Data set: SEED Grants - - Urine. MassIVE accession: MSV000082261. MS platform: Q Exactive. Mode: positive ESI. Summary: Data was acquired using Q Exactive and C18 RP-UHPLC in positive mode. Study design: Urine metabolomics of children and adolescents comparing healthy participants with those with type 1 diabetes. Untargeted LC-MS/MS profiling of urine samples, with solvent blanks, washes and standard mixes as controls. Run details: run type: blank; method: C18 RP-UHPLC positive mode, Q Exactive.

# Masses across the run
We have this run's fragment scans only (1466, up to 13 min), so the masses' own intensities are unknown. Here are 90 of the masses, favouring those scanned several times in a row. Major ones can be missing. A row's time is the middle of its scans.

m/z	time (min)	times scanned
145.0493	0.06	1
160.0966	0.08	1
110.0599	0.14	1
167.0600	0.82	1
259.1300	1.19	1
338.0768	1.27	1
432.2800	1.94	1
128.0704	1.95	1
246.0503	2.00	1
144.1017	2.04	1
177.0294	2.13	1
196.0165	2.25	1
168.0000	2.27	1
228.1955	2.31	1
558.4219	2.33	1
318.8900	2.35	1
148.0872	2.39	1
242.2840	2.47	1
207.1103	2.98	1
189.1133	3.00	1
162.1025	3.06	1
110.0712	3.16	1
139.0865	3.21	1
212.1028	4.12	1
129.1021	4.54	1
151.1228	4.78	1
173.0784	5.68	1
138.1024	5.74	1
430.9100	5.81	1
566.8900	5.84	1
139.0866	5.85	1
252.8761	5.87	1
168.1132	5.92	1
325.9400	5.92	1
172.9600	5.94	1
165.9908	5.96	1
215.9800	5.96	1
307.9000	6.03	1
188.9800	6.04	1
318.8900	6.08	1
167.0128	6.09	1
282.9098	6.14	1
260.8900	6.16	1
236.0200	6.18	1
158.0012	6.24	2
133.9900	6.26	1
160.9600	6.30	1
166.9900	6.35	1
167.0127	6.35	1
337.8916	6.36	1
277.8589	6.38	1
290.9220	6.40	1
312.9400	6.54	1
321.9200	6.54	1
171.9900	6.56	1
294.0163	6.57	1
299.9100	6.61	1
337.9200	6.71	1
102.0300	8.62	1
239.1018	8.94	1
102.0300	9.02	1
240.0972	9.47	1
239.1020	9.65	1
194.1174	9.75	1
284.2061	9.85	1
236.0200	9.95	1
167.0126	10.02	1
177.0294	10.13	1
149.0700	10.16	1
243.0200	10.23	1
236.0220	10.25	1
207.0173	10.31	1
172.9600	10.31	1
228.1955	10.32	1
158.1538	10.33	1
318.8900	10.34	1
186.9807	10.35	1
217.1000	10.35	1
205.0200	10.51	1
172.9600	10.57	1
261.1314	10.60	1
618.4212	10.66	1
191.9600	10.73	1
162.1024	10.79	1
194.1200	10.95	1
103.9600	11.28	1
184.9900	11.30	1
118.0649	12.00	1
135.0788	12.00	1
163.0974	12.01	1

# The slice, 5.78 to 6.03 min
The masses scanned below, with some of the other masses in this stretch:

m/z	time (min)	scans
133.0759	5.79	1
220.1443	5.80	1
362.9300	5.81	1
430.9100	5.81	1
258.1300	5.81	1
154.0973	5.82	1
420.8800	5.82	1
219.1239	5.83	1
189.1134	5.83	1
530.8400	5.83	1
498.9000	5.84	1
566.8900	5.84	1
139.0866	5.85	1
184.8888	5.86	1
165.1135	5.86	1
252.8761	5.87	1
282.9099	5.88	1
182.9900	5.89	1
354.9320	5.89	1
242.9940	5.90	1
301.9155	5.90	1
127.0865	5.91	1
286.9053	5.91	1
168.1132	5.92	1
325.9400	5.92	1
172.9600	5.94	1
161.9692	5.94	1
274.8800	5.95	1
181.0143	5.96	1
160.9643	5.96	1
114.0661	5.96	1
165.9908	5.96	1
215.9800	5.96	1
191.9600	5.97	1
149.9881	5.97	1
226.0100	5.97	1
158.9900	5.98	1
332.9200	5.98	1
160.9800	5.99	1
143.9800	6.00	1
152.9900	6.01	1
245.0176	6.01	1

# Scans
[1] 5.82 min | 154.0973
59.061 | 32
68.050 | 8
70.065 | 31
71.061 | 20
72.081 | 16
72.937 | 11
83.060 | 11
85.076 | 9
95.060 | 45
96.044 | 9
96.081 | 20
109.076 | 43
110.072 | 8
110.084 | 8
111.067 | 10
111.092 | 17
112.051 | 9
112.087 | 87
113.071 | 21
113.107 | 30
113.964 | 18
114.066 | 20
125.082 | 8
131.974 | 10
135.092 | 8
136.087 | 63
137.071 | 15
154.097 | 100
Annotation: [M+H]+ of C7H11N3O; a weak lead is N-Acetylhistamine, CC(=O)NCCc1c[nH]cn1 or something close to it.
Ranked candidates for C7H11N3O [M+H]+:
N-Acetylhistamine, CC(=O)NCCc1c[nH]cn1 (0.38)
something else (0.62)
Peak assignments:
59.061 C2H7N2+ (loss of C5H5NO)
68.050 C4H6N+ (loss of C3H6N2O)
70.065 C4H8N+ (loss of C3H4N2O)
71.061 C3H7N2+ (loss of C4H5NO)
72.081 C4H10N+ (loss of C3H2N2O)
83.060 C4H7N2+ (loss of C3H5NO)
85.076 C4H9N2+ (loss of C3H3NO)
95.060 C5H7N2+ (loss of C2H5NO)
96.044 C5H6NO+ (loss of C2H6N2)
96.081 C6H10N+ (loss of CH2N2O)
109.076 C6H9N2+ (loss of CH3NO)
110.072 C5H8N3+ (loss of C2H4O)
111.092 C6H11N2+ (loss of HNCO)
112.051 C4H6N3O+ (loss of C3H6)
112.087 C5H10N3+ (loss of C2H2O)
113.071 C5H9N2O+ (loss of C2H3N)
114.066 C4H8N3O+ (loss of C3H4)
136.087 C7H10N3+ (loss of H2O)
137.071 C7H9N2O+ (loss of NH3)
154.097 precursor

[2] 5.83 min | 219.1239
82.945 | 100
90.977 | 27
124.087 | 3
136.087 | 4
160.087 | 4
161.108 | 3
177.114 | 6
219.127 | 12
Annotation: Best ion formula, uncertain: C11H15N4O+. This spectrum alone may not be enough to confirm it. Much of the strong signal is not assigned to this ion.

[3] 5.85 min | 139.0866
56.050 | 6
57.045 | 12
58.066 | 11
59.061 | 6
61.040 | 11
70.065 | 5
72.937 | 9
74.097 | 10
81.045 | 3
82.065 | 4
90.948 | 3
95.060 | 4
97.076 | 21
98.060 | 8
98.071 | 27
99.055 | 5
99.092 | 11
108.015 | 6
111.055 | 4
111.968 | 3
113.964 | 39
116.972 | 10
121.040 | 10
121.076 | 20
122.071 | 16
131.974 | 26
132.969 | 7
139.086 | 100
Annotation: Likely formula C7H10N2O ([M+H]+, ion C7H11N2O+).

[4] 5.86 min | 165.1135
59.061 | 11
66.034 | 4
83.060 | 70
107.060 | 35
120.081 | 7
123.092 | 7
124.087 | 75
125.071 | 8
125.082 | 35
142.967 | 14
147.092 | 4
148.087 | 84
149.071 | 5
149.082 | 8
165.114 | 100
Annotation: Composition C8H13N4+; not identified further.
Peak assignments:
59.061 C2H7N2+
66.034 C4H4N+ (loss of C4H9N3)
83.060 C4H7N2+ (loss of C4H6N2)
107.060 C6H7N2+ (loss of C2H6N2)
123.092 C7H11N2+ (loss of CH2N2)
124.087 C6H10N3+ (loss of C2H3N)
125.082 C5H9N4+ (loss of C3H4)
148.087 C8H10N3+ (loss of NH3)
149.082 C7H9N4+ (loss of CH4)
165.114 precursor

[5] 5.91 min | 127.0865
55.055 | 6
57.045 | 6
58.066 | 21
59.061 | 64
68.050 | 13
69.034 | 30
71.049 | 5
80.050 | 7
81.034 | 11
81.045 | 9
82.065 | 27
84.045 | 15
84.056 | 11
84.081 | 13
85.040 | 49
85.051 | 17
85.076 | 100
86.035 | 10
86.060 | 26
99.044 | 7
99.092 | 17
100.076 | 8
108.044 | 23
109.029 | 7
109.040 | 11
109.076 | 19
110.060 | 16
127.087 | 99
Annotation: Composition C6H11N2O+; not identified further.
Peak assignments:
55.055 C4H7+ (loss of C2H4N2O)
57.045 C2H5N2+ (loss of C4H6O)
58.066 C3H8N+ (loss of C3H3NO)
59.061 C2H7N2+ (loss of C4H4O)
68.050 C4H6N+ (loss of C2H5NO)
69.034 C4H5O+ (loss of C2H6N2)
71.049 C4H7O+ (loss of C2H4N2)
80.050 C5H6N+ (loss of CH5NO)
81.034 C5H5O+ (loss of CH6N2)
81.045 C4H5N2+ (loss of C2H6O)
82.065 C5H8N+ (loss of CH3NO)
84.045 C4H6NO+ (loss of C2H5N)
84.081 C5H10N+ (loss of HNCO)
85.040 C3H5N2O+ (loss of C3H6)
85.076 C4H9N2+ (loss of C2H2O)
86.060 C4H8NO+ (loss of C2H3N)
99.092 C5H11N2+ (loss of CO)
100.076 C5H10NO+ (loss of HCN)
109.076 C6H9N2+ (loss of H2O)
110.060 C6H8NO+ (loss of NH3)
127.087 precursor

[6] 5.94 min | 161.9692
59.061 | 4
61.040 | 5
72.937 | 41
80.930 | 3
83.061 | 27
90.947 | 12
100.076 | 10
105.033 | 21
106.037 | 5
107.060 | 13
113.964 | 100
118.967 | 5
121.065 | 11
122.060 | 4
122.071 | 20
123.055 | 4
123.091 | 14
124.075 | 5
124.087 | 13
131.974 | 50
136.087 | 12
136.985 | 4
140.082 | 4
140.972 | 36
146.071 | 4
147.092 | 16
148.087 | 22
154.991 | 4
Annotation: Unknown.

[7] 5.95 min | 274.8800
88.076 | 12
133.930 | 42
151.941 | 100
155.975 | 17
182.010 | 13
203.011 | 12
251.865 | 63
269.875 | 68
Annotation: Reads as inorganic or metal-containing ion.

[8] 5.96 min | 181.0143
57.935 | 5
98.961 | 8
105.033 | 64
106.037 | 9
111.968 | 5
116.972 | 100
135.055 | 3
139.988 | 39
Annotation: Reads as inorganic or metal-containing ion.

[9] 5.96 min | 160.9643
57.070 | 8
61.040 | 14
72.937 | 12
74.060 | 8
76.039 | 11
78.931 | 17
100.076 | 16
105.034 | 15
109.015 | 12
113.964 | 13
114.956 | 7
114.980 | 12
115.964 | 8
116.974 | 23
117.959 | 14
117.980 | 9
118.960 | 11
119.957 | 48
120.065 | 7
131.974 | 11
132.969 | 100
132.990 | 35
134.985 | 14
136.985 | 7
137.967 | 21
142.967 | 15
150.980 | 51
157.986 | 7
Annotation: Reads as inorganic or metal-containing ion.

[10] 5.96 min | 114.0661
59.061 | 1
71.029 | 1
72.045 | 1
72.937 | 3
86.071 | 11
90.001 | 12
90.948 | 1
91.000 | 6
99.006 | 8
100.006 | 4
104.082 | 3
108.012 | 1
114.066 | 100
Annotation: Best ion formula, uncertain: C4H8N3O+. May be an in-source fragment.

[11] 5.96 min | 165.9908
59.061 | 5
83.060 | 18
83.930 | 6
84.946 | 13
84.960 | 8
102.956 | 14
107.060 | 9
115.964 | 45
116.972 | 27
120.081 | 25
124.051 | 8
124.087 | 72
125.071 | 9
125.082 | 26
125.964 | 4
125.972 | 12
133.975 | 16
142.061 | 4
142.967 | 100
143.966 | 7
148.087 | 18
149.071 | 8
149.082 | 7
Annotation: Unassigned.

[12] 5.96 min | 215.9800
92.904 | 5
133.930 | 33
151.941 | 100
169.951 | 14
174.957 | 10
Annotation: Reads as inorganic or metal-containing ion.

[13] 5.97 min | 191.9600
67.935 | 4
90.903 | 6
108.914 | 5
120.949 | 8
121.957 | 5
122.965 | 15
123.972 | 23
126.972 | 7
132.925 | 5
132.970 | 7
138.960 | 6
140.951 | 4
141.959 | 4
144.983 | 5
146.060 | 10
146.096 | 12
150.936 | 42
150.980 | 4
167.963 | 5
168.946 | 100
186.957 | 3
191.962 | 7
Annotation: Reads as inorganic or metal-containing ion.

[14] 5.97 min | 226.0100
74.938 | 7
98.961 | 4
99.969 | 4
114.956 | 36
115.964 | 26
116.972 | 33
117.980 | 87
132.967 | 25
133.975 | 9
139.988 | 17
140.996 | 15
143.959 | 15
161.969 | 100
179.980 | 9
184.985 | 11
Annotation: Reads as inorganic or metal-containing ion.

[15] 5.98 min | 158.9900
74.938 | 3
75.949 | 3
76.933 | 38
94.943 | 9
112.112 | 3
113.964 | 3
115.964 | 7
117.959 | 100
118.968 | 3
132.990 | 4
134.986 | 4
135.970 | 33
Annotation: Reads as inorganic or metal-containing ion.

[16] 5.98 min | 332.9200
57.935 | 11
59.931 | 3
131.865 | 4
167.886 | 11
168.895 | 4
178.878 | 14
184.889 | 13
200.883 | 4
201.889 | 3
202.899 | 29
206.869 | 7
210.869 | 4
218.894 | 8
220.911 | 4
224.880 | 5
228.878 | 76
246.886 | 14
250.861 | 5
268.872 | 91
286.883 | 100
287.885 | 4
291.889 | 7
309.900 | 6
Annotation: Reads as inorganic or metal-containing ion.

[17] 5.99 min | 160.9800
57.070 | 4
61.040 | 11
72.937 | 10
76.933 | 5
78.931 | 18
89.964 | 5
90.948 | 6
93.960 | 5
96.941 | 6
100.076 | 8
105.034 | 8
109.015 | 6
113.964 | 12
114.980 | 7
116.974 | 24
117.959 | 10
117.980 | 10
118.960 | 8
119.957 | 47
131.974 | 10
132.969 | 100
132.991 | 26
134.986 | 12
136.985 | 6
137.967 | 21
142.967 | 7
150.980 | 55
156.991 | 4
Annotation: Reads as inorganic or metal-containing ion.

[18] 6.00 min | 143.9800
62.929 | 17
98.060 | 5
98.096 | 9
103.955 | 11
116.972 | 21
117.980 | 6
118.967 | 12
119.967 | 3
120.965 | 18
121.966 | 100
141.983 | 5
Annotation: Reads as inorganic or metal-containing ion.

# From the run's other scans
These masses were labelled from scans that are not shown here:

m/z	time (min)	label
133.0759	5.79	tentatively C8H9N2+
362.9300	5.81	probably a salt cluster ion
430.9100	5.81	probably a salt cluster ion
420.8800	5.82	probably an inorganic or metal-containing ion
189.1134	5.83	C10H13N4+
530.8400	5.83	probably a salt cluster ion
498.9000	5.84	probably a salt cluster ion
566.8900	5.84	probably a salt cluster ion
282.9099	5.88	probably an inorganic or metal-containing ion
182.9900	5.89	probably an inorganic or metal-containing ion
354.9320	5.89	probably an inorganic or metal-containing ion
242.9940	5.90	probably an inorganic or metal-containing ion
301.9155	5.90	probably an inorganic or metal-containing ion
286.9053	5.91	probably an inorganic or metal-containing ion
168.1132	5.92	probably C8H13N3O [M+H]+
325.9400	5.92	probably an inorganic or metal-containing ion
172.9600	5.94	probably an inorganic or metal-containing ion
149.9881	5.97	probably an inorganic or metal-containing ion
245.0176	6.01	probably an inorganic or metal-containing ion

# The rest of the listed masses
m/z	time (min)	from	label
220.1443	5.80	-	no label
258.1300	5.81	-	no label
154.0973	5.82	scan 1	tentatively N-Acetylhistamine or an isomer, C7H11N3O [M+H]+
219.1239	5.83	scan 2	tentatively C11H15N4O+ (the spectrum may be mixed)
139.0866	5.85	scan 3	probably C7H10N2O [M+H]+
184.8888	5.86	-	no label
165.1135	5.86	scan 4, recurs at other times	C8H13N4+ (perhaps background, or a peak's tail)
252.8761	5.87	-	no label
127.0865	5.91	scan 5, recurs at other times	C6H11N2O+ (perhaps background, or a peak's tail)
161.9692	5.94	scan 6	no label
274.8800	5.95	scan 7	probably an inorganic or metal-containing ion
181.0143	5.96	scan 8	probably an inorganic or metal-containing ion
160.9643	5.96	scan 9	probably an inorganic or metal-containing ion
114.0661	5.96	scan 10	tentatively C4H8N3O+
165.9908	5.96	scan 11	no label
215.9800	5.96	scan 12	probably an inorganic or metal-containing ion
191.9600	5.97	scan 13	probably an inorganic or metal-containing ion
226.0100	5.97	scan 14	probably an inorganic or metal-containing ion
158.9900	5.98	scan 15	probably an inorganic or metal-containing ion
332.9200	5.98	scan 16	probably an inorganic or metal-containing ion
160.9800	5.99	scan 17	probably an inorganic or metal-containing ion
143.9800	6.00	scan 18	probably an inorganic or metal-containing ion
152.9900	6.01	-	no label